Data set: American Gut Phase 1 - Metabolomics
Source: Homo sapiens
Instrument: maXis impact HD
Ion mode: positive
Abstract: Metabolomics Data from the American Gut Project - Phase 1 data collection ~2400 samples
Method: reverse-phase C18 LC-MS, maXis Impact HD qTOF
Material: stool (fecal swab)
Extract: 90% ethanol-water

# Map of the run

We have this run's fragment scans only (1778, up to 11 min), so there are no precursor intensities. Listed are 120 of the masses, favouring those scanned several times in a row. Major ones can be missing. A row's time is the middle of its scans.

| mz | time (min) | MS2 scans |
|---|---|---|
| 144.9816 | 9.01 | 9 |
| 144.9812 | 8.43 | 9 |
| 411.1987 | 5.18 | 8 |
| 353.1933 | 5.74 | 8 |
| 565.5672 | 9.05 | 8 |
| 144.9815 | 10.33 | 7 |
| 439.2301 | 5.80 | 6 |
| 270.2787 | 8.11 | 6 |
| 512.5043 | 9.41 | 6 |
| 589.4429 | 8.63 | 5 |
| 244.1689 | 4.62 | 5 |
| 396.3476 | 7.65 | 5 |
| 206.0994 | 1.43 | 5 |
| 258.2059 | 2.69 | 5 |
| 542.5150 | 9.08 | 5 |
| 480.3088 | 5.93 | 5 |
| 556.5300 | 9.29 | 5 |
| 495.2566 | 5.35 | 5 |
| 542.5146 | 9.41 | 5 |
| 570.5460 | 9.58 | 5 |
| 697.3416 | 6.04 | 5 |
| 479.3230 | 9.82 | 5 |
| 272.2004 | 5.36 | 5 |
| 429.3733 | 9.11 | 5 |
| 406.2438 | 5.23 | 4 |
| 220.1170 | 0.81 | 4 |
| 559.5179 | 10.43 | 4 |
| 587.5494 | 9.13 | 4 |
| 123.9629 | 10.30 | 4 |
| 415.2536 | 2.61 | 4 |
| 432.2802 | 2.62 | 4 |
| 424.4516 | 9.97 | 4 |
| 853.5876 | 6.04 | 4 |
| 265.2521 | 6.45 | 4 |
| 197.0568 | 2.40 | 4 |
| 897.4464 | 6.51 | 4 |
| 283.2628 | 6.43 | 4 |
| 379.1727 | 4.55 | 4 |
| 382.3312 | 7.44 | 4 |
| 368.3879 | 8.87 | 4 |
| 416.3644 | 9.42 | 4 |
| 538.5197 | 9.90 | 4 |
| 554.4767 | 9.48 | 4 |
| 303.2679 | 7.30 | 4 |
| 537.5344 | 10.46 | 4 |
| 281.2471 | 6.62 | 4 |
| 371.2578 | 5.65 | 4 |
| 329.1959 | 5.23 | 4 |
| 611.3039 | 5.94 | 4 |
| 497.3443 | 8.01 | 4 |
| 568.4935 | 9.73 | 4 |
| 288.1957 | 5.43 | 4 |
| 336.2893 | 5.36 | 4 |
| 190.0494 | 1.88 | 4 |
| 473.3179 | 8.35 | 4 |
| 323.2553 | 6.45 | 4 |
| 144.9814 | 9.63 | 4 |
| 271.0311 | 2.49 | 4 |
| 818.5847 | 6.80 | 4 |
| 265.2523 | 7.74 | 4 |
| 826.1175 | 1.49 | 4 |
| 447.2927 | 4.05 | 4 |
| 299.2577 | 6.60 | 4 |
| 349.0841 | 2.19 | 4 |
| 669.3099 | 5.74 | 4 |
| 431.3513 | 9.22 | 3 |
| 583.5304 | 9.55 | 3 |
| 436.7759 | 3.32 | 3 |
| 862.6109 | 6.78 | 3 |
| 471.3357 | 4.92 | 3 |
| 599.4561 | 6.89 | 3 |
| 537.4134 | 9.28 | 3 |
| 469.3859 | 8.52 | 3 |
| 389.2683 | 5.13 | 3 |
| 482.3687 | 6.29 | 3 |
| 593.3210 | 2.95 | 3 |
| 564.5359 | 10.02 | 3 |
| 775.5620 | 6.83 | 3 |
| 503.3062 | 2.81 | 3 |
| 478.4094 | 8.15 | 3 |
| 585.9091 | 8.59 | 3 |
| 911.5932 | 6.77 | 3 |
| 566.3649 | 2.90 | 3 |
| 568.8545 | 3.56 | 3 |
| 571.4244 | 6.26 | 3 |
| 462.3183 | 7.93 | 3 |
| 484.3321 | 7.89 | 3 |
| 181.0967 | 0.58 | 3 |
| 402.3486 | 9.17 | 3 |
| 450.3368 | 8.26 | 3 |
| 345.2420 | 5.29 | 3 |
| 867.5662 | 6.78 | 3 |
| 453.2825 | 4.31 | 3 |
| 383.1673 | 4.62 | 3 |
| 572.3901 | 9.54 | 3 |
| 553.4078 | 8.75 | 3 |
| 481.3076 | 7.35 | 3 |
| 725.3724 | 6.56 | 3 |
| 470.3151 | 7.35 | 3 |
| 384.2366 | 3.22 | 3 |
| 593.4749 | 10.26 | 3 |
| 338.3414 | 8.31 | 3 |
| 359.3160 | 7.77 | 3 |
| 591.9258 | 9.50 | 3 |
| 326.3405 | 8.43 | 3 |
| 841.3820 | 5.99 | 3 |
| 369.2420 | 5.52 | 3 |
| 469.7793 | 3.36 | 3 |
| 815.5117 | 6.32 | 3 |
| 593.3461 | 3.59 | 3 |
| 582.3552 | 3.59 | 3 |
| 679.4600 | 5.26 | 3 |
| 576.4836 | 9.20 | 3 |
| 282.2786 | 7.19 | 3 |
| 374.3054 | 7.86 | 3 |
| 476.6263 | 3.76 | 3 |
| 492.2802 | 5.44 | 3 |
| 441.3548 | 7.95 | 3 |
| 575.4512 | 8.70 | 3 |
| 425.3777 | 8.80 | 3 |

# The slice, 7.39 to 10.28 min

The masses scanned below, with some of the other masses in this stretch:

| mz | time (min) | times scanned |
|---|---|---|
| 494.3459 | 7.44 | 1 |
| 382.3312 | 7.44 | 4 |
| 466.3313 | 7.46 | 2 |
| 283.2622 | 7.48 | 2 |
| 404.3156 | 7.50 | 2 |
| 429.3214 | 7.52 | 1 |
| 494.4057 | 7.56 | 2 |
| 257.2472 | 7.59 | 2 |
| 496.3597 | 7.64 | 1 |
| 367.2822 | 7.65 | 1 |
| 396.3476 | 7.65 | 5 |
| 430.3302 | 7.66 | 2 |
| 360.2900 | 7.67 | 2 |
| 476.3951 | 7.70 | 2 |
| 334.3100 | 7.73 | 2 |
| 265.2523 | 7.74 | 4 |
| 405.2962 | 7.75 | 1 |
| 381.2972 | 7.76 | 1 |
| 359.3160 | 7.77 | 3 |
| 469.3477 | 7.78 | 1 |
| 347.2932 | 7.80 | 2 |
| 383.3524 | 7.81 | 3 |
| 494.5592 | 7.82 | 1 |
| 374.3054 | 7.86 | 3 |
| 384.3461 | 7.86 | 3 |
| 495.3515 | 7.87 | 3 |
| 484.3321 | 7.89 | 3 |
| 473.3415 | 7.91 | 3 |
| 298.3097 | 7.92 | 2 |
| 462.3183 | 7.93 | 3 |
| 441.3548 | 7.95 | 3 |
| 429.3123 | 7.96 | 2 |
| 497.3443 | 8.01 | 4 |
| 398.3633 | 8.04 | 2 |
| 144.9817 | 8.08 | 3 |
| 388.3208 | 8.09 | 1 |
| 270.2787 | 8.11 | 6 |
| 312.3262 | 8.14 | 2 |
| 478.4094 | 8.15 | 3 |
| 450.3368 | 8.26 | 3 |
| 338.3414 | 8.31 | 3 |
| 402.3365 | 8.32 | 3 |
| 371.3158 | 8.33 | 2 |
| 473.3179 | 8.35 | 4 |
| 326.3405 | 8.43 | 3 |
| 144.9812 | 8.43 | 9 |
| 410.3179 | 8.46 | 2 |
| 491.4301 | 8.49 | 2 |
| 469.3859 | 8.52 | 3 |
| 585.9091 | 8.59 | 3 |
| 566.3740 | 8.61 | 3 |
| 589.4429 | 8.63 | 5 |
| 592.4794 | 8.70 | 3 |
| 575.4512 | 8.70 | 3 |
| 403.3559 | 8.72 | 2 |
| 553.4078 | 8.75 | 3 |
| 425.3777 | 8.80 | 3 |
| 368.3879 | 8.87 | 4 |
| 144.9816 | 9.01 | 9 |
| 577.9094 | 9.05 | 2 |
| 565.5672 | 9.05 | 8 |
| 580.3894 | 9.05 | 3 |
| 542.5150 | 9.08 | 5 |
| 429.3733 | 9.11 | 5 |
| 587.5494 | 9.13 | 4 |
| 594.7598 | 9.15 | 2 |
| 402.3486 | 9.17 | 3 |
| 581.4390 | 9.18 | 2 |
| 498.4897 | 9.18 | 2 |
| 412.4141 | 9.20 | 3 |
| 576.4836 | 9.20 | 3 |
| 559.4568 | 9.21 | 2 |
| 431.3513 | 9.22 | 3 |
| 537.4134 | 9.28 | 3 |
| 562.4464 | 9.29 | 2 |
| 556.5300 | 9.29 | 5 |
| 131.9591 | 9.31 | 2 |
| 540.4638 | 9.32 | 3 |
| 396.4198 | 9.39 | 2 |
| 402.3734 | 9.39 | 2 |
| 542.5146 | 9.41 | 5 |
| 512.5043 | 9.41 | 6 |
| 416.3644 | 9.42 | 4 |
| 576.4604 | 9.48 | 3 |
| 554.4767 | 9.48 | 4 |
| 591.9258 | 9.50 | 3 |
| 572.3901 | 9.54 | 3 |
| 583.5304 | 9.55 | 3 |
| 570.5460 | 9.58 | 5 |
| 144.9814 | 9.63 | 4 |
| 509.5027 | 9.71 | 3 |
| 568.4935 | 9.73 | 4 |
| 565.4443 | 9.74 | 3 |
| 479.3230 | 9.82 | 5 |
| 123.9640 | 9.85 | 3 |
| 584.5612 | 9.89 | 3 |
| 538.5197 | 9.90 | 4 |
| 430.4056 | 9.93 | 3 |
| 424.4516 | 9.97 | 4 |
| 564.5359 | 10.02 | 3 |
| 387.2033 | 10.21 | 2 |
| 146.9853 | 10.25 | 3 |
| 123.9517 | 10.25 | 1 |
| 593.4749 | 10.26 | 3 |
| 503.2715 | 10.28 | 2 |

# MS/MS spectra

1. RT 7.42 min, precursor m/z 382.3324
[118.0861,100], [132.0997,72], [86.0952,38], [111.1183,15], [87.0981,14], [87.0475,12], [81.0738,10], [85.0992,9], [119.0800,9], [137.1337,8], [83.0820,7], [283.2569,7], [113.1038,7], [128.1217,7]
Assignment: C23H44NO3+; most likely C23H43NO3 as [M+H]+. No structure assigned. (p = 0.89). Likely class: Carboxylic acids and derivatives. This scan alone may not settle the call.
Assigned peaks: 118.0861: C5H12NO2+ | 86.0952: C5H12N+

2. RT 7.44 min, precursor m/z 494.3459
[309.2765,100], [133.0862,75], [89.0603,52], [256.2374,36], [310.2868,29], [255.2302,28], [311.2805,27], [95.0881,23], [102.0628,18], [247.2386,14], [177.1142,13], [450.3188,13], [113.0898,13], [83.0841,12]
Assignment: Ion formula probably C28H48NO6+. This scan alone may not settle the call.

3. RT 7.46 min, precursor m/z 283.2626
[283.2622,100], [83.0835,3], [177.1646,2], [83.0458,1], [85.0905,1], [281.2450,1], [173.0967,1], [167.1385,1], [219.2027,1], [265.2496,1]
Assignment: Ion formula probably C18H35O2+.

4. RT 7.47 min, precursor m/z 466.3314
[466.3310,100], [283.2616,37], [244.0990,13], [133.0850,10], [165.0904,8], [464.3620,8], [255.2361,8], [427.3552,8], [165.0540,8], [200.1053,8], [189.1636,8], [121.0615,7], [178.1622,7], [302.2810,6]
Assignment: No confident formula. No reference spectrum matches.

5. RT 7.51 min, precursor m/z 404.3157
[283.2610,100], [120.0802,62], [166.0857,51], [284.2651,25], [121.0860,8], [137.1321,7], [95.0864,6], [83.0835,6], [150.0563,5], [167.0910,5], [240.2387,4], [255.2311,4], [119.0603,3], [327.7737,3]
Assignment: Appears at about the same time as scan 1, and together they fit one molecule, C23H43NO3, as [M+H]+ there and [M+Na]+ here. Without that clue: Tentatively Phe-C16:0, CCCCCCCCCCCCCCCC(=O)NC(Cc1ccccc1)C(=O)O or a related isomer (C25H41NO3, [M+H]+). (p = 0.61). Likely class: Carboxylic acids and derivatives.
Assigned peaks: 283.2610: C18H35O2+ | 255.2311: C16H31O2+ | 166.0857: C9H12NO2+ | 137.1321: C10H17+ | 120.0802: C8H10N+

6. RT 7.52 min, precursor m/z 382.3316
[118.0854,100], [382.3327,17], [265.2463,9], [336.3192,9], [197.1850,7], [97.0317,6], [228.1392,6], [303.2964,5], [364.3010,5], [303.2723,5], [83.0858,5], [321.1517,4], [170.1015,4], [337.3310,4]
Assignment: Probably FA 18:1 amide of valine, C23H43NO3, as [M+H]+. This scan alone may not settle the call. (p = 0.71).
Assigned peaks: 382.3327: precursor | 118.0854: C5H12NO2+ | 83.0858: C6H11+

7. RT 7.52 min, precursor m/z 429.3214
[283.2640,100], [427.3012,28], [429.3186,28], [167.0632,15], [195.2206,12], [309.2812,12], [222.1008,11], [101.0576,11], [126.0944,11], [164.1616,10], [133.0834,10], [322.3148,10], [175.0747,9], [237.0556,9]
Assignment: Ion formula probably C24H45O6+. This scan alone may not settle the call.

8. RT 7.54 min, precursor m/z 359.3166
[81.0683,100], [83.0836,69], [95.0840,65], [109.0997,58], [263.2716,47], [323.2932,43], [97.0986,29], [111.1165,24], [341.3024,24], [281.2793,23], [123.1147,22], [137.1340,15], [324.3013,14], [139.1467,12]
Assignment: The ion is C21H43O4+. This scan alone may not settle the call. (p = 0.97).
Assigned peaks: 341.3024: C21H41O3+ | 323.2932: C21H39O2+ | 263.2716: C19H35+ | 139.1467: C10H19+ | 111.1165: C8H15+ | 109.0997: C8H13+ | 95.0840: C7H11+

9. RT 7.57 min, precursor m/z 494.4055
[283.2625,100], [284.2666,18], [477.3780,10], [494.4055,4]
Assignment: The ion is C26H56NO7+. Some main peaks are unassigned, so the spectrum may be mixed.

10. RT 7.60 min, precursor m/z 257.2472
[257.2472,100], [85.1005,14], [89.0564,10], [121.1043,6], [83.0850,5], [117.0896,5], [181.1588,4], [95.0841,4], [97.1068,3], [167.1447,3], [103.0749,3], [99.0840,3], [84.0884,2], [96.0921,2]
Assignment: The ion is C16H33O2+.

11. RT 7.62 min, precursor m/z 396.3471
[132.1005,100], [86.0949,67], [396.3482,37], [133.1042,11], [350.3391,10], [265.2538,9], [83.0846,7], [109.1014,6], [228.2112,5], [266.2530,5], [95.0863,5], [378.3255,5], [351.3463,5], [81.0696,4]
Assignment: Tentatively the lipid FA 18:1 amide of leucine (C24H45NO3, [M+H]+). This scan alone may not settle the call. (p = 0.54).
Assigned peaks: 396.3482: precursor | 350.3391: C23H44NO+ | 132.1005: C6H14NO2+ | 109.1014: C8H13+ | 83.0846: C6H11+

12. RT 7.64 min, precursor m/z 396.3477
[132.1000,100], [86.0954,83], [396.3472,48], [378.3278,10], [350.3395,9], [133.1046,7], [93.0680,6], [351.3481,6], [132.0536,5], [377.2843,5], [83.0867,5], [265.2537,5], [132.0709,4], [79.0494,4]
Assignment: The ion is C24H46NO3+. This scan alone may not settle the call.

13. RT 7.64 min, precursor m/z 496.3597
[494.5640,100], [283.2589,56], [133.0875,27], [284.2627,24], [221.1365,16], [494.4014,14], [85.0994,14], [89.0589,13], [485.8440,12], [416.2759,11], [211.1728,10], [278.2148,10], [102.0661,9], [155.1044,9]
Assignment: Ion formula probably C28H50NO6+. This scan alone may not settle the call.

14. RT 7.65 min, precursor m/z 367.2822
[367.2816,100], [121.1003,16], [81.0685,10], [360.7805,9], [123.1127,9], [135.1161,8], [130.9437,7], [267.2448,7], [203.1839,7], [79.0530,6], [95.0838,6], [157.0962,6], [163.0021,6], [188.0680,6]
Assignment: Ion formula probably C20H40NaO4+.

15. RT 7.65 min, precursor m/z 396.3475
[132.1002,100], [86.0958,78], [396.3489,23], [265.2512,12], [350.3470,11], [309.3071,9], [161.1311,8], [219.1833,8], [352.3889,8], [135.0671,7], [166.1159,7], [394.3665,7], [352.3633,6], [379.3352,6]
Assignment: Tentatively the lipid FA 18:1 amide of leucine (C24H45NO3, [M+H]+). This scan alone may not settle the call. (p = 0.54).
Assigned peaks: 396.3489: precursor | 265.2512: C18H33O+ | 161.1311: C12H17+ | 132.1002: C6H14NO2+ | 86.0958: C5H12N+

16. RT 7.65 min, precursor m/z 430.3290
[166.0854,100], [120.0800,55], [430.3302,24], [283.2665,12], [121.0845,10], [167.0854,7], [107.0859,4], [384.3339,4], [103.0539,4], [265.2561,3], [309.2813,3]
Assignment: Tentatively the lipid FA 18:1 amide of phenylalanine (C27H43NO3, [M+H]+). (p = 0.63).
Assigned peaks: 430.3302: precursor | 167.0854: C13H11+ | 166.0854: C9H12NO2+ | 120.0800: C8H10N+

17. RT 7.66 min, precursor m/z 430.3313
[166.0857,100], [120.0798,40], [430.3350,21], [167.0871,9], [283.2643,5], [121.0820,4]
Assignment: The ion is C27H44NO3+. This scan alone may not settle the call. (p = 0.97).
Assigned peaks: 166.0857: C9H12NO2+ | 120.0798: C8H10N+

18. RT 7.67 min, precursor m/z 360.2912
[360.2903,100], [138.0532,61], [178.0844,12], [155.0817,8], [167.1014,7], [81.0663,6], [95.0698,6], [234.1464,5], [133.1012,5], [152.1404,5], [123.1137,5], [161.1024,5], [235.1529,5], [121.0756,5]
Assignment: By mass alone: 133.1012 C10H13+, 121.0756 C7H9N2+. Formula candidates: C23H38NO2+ 0.33. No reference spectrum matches.

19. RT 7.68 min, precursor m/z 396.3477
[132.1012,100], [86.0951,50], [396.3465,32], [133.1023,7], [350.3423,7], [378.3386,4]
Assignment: Tentatively the lipid FA 18:1 amide of leucine (C24H45NO3, [M+H]+). This scan alone may not settle the call. (p = 0.54).
Assigned peaks: 396.3465: precursor | 132.1012: C6H14NO2+ | 86.0951: C5H12N+

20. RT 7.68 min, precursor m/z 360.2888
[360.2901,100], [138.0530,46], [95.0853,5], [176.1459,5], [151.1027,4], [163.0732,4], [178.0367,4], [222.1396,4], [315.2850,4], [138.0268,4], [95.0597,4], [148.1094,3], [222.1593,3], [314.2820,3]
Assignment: The ion is C23H38NO2+. This scan alone may not settle the call.

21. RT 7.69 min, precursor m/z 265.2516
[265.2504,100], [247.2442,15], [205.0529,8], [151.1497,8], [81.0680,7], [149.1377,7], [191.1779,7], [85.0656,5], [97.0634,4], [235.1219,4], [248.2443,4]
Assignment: C18H33O+; most likely C18H32O as [M+H]+. No structure assigned.

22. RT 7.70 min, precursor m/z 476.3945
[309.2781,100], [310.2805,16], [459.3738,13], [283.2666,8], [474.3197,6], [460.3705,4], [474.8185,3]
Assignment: Ion formula probably C26H54NO6+. This scan alone may not settle the call. Some main peaks are unassigned, so the spectrum may be mixed.

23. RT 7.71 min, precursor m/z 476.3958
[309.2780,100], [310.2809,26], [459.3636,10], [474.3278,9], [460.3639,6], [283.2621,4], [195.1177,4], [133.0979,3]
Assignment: The ion is C26H54NO6+. Some main peaks are unassigned, so the spectrum may be mixed.

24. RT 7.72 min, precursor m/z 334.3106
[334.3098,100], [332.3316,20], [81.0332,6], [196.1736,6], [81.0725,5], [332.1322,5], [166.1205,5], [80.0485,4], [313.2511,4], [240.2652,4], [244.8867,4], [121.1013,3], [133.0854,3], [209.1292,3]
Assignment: Ion formula probably C22H40NO+.

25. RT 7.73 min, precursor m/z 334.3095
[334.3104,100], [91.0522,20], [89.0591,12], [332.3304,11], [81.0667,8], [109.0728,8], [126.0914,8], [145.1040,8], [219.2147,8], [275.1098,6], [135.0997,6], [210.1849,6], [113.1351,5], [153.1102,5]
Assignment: The ion is C22H40NO+. This scan alone may not settle the call.

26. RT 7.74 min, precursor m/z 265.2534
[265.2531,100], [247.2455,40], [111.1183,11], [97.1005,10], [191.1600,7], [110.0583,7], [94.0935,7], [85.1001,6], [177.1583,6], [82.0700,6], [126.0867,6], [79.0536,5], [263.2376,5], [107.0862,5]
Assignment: By mass alone: 97.1005 C7H13+, 85.1001 C6H13+, 79.0536 C6H7+. No confident formula. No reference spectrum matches.

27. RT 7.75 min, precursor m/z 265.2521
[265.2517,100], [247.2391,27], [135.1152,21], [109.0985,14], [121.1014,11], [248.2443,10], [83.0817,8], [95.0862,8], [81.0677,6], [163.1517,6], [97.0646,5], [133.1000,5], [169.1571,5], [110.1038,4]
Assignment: The ion is C18H33O+.

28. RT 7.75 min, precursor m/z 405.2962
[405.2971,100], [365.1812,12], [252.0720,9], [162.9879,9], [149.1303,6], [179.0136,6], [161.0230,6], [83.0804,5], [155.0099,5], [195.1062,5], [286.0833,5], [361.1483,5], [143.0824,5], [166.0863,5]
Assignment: Ion formula probably C23H42NaO4+. This ion alone may not settle the call.

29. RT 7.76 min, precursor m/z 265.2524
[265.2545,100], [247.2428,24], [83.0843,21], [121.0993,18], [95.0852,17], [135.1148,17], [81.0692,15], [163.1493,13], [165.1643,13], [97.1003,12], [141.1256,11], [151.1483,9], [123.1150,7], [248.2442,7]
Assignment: By mass alone: 97.1003 C7H13+, 95.0852 C7H11+, 83.0843 C6H11+, 81.0692 C6H9+. No confident formula. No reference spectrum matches.

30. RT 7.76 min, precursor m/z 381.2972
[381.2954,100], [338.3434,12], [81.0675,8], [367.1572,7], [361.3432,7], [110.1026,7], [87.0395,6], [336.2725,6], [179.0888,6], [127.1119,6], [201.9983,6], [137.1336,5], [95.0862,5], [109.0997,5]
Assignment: The ion is C21H42NaO4+. This ion alone may not settle the call.

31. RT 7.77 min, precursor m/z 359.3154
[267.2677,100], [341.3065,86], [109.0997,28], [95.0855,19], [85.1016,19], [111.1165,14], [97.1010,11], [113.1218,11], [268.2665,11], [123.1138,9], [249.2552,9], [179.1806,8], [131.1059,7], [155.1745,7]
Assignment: Probably MG 18:0, C21H42O4, as [M+H]+. (p = 0.74).
Assigned peaks: 267.2677: C18H35O+ | 249.2552: C18H33+ | 131.1059: C7H15O2+ | 111.1165: C8H15+ | 109.0997: C8H13+ | 97.1010: C7H13+ | 95.0855: C7H11+ | 85.1016: C6H13+

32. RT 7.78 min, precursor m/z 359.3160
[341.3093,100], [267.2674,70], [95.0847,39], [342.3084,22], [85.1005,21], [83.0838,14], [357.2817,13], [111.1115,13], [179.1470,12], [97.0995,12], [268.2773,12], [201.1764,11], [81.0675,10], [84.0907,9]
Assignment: The ion is C21H43O4+.

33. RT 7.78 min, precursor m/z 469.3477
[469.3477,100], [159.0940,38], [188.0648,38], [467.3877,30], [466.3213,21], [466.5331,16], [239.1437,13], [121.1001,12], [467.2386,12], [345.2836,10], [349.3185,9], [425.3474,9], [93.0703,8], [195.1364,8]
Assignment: By mass alone: 121.1001 C9H13+, 93.0703 C7H9+. No confident formula. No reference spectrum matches.

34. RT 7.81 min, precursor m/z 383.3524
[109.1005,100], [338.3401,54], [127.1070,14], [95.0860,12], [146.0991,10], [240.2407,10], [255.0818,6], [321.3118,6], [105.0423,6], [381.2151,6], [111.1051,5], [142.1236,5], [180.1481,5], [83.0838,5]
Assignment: C24H47O3+; most likely C24H46O3 as [M+H]+. No structure assigned. This scan alone may not settle the call. (p = 0.73).
Assigned peaks: 321.3118: C22H41O+ | 109.1005: C8H13+

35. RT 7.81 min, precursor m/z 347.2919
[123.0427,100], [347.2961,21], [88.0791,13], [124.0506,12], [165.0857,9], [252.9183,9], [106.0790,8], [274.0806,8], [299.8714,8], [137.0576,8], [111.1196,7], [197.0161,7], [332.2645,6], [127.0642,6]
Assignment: Ion formula probably C23H39O2+. This scan alone may not settle the call. (p = 0.58).
Assigned peaks: 347.2961: precursor | 124.0506: C7H8O2+• | 123.0427: C7H7O2+
Chance of each structure for C23H38O2 [M+H]+: 4-[(Z)-heptadec-10-enyl]benzene-1,2-diol, CCCCCCC=CCCCCCCCCCc1ccc(O)c(O)c1: 0.11 | hexadecyl benzoate, CCCCCCCCCCCCCCCCOC(=O)c1ccccc1: 0.04 | something else: 0.85

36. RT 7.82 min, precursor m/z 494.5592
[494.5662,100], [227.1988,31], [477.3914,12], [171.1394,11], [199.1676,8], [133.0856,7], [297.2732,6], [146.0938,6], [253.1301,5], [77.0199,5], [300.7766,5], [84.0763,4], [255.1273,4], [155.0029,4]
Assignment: By mass alone: 133.0856 C6H13O3+. Commonly read as 133.0856 (polyethylene glycol unit), though other structures fit. No confident formula. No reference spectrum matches.

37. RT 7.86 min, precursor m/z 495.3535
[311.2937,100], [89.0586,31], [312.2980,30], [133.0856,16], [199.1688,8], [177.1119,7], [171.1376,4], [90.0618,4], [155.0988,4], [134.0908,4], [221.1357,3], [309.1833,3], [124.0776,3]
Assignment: Ion formula probably C24H52N2O6P+. This scan alone may not settle the call. (p = 0.78).
Assigned peaks: 311.2937: C20H39O2+ | 199.1688: C12H23O2+ | 171.1376: C10H19O2+

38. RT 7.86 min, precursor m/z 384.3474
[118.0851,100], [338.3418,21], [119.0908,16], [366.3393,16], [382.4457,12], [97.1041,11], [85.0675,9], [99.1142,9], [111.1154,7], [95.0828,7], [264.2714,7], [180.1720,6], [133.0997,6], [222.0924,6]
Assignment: Tentatively N-Stearoyl valine, CCCCCCCCCCCCCCCCCC(=O)NC(C(=O)O)C(C)C or a related isomer (C23H45NO3, [M+H]+). (p = 0.54). Likely class: Carboxylic acids and derivatives. This scan alone may not settle the call.
Assigned peaks: 338.3418: C22H44NO+ | 133.0997: C10H13+ | 118.0851: C5H12NO2+ | 111.1154: C8H15+

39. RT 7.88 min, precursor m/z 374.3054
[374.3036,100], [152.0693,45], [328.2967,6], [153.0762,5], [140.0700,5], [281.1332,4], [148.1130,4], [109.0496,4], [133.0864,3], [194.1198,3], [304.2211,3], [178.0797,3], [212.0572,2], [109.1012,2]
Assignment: C24H40NO2+; most likely C24H39NO2 as [M+H]+. No structure assigned. (p = 0.70).
Assigned peaks: 374.3036: precursor | 328.2967: C23H38N+ | 152.0693: C8H10NO2+ | 140.0700: C7H10NO2+ | 109.1012: C8H13+

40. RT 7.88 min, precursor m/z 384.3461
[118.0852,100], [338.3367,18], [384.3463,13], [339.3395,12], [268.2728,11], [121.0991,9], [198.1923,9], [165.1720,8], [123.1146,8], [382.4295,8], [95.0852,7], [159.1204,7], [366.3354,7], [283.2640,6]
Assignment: Tentatively N-Stearoyl valine, CCCCCCCCCCCCCCCCCC(=O)NC(C(=O)O)C(C)C or a related isomer (C23H45NO3, [M+H]+). (p = 0.58). Likely class: Carboxylic acids and derivatives.
Assigned peaks: 384.3463: precursor | 366.3354: C23H44NO2+ | 118.0852: C5H12NO2+ | 95.0852: C7H11+
Chance of each structure for C23H45NO3 [M+H]+: N-Stearoyl valine, CCCCCCCCCCCCCCCCCC(=O)NC(C(=O)O)C(C)C: 0.14 | 2-(octadecanoylamino)pentanoic acid, CCCCCCCCCCCCCCCCCC(=O)NC(CCC)C(=O)O: 0.04 | something else: 0.82

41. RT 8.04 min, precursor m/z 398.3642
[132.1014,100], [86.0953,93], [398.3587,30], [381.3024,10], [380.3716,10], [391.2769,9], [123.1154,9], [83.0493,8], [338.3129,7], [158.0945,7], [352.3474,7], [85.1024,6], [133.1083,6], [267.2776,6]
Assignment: C24H48NO3+; most likely C24H47NO3 as [M+H]+. No structure assigned. (p = 0.94). Likely class: Carboxylic acids and derivatives.
Assigned peaks: 398.3587: precursor | 132.1014: C6H14NO2+ | 123.1154: C9H15+ | 86.0953: C5H12N+ | 83.0493: C5H7O+
Chance of each structure for C24H47NO3 [M+H]+: 4-methyl-2-(octadecanoylamino)pentanoic acid, CCCCCCCCCCCCCCCCCC(=O)NC(CC(C)C)C(=O)O: 0.35 | 3-methyl-2-(octadecanoylamino)pentanoic acid, CCCCCCCCCCCCCCCCCC(=O)NC(C(=O)O)C(C)CC: 0.05 | something else: 0.60

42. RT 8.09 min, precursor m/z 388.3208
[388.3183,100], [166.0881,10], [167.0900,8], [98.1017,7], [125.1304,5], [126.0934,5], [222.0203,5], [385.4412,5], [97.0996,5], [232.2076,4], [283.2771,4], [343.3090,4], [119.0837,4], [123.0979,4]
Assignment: By mass alone: 97.0996 C7H13+. No confident formula. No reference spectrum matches.

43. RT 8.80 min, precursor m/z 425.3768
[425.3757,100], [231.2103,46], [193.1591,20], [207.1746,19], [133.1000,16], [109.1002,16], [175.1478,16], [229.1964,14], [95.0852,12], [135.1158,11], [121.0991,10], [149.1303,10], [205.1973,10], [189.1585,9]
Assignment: The ion is C30H49O+. (p = 0.99). Likely class: Prenol lipids.
Assigned peaks: 425.3757: precursor | 231.2103: C17H27+ | 175.1478: C13H19+ | 135.1158: C10H15+ | 133.1000: C10H13+ | 109.1002: C8H13+ | 95.0852: C7H11+
Chance of each structure: Lupenone, C=C(C)C1CCC2(C)CCC3(C)C(CCC4C5(C)CCC(=O)C(C)(C)C5CCC43C)C12 as [M+H]+: 0.10 | Protopanaxadiol, CC(C)=CCCC(C)(O)C1CCC2(C)C1C(O)CC1C3(C)CCC(O)C(C)(C)C3CCC12C as [M+H-2H2O]+: 0.05 | something else: 0.85

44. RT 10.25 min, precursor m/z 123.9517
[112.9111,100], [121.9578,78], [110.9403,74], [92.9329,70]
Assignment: Reads as inorganic or metal-containing ion. (p = 0.65)

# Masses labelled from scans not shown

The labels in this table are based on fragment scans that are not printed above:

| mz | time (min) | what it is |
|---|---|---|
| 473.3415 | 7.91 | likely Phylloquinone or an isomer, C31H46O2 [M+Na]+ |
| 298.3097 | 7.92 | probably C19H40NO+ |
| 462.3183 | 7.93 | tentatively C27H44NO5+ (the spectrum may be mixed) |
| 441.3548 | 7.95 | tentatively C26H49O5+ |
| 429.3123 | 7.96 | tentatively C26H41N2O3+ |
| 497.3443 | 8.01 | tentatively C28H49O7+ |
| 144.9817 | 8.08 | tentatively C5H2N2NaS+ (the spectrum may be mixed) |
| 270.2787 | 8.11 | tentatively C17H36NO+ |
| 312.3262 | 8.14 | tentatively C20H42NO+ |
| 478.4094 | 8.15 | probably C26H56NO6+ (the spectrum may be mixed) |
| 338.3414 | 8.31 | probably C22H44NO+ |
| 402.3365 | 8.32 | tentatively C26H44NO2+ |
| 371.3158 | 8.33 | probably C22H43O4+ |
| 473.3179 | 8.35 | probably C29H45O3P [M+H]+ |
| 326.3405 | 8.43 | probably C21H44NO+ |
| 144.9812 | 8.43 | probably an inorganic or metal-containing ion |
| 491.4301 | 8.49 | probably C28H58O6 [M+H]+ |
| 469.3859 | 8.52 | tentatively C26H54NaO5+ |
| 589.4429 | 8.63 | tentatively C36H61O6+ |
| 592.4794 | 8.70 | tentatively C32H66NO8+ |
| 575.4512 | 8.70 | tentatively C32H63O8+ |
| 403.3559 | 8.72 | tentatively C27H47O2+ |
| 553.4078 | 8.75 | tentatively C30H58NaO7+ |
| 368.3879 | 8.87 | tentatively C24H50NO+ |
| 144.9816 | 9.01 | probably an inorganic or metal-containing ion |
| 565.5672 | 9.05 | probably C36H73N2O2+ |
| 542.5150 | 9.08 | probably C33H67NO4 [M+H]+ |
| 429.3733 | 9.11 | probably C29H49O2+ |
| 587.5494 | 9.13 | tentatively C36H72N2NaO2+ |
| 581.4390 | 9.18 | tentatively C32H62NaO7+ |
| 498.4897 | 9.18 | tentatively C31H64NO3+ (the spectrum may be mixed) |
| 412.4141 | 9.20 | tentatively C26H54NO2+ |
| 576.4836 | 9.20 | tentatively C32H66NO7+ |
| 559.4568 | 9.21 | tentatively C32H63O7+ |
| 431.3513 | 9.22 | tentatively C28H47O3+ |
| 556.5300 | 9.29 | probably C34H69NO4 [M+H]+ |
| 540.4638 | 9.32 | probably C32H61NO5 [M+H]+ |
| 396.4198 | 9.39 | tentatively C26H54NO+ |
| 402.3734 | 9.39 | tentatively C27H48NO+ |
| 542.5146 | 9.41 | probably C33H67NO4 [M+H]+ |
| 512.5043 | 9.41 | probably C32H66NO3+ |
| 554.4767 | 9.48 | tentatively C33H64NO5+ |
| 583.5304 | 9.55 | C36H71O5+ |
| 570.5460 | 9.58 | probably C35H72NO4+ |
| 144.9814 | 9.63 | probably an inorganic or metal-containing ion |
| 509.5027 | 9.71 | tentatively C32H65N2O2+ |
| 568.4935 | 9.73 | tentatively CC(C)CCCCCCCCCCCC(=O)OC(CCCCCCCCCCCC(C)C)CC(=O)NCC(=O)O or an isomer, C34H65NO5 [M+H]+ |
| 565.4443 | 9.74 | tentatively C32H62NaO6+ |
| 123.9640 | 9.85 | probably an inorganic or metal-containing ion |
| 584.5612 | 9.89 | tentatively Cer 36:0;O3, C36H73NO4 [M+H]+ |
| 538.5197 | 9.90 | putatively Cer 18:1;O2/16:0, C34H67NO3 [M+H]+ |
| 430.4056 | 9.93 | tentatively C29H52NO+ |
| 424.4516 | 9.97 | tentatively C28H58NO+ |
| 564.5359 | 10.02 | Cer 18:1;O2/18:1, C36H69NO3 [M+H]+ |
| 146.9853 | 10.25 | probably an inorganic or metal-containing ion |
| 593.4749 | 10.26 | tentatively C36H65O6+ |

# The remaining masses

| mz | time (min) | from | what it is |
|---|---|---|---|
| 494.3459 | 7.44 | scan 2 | tentatively C28H48NO6+ |
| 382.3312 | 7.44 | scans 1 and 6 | likely FA 18:1 amide of valine, C23H43NO3 [M+H]+ |
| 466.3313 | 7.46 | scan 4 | unknown |
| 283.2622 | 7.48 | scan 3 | tentatively C18H35O2+ |
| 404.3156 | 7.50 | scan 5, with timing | tentatively Phe-C16:0 or an isomer, C25H41NO3 [M+H]+, though it may just be [M+Na]+ of the molecule that gives 382.3312 (likely FA 18:1 amide of valine) |
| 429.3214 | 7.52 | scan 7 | tentatively C24H45O6+ |
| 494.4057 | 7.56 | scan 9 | probably C26H56NO7+ (the spectrum may be mixed) |
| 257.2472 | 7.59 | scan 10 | probably C16H33O2+ |
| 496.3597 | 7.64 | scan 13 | tentatively C28H50NO6+ |
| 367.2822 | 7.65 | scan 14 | tentatively C20H40NaO4+ |
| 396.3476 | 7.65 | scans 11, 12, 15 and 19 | tentatively FA 18:1 amide of leucine, C24H45NO3 [M+H]+ |
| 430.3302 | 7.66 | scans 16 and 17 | tentatively FA 18:1 amide of phenylalanine, C27H43NO3 [M+H]+ |
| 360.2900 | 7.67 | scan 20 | probably C23H38NO2+ |
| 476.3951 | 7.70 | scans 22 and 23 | tentatively C26H54NO6+ (the spectrum may be mixed) |
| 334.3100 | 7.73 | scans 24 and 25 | tentatively C22H40NO+ |
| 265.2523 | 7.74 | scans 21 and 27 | probably C18H32O [M+H]+ |
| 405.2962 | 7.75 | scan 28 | tentatively C23H42NaO4+ |
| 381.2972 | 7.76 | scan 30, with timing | probably [M+Na]+ of the molecule that gives 359.3160 (likely MG 18:0) |
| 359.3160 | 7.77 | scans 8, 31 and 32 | likely MG 18:0, C21H42O4 [M+H]+ |
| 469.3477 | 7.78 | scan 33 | unknown |
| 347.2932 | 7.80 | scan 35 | tentatively C23H39O2+ |
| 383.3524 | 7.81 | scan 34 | probably C24H46O3 [M+H]+ |
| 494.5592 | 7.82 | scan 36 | unknown |
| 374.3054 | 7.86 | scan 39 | probably C24H39NO2 [M+H]+ |
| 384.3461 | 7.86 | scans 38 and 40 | tentatively N-Stearoyl valine or an isomer, C23H45NO3 [M+H]+ |
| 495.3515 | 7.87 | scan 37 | tentatively C24H52N2O6P+ |
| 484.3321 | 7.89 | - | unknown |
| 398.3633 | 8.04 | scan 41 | probably C24H47NO3 [M+H]+ |
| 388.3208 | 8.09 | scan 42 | unknown |
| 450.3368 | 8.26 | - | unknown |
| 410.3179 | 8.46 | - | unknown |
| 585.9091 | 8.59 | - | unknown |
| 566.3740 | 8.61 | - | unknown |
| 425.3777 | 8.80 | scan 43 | C30H49O+ |
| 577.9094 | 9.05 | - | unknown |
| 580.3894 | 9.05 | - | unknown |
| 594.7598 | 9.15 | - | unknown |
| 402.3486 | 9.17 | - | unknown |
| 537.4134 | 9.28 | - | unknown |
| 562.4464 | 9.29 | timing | probably [M+Na]+ of the molecule that gives 540.4638 (C32H61NO5) |
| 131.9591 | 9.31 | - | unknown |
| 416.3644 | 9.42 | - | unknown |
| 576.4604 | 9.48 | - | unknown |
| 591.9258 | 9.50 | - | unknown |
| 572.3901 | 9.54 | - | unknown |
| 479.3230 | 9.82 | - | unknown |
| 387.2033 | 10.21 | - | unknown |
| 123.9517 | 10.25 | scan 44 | probably an inorganic or metal-containing ion |
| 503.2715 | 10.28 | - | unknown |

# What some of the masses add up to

- At 7.77 min, 2 masses probably come from one molecule, likely MG 18:0 (C21H42O4): 359.3160 [M+H]+ and 381.2972 [M+Na]+.
- At 9.32 min, 2 masses probably come from one molecule, C32H61NO5: 540.4638 [M+H]+ and 562.4464 [M+Na]+.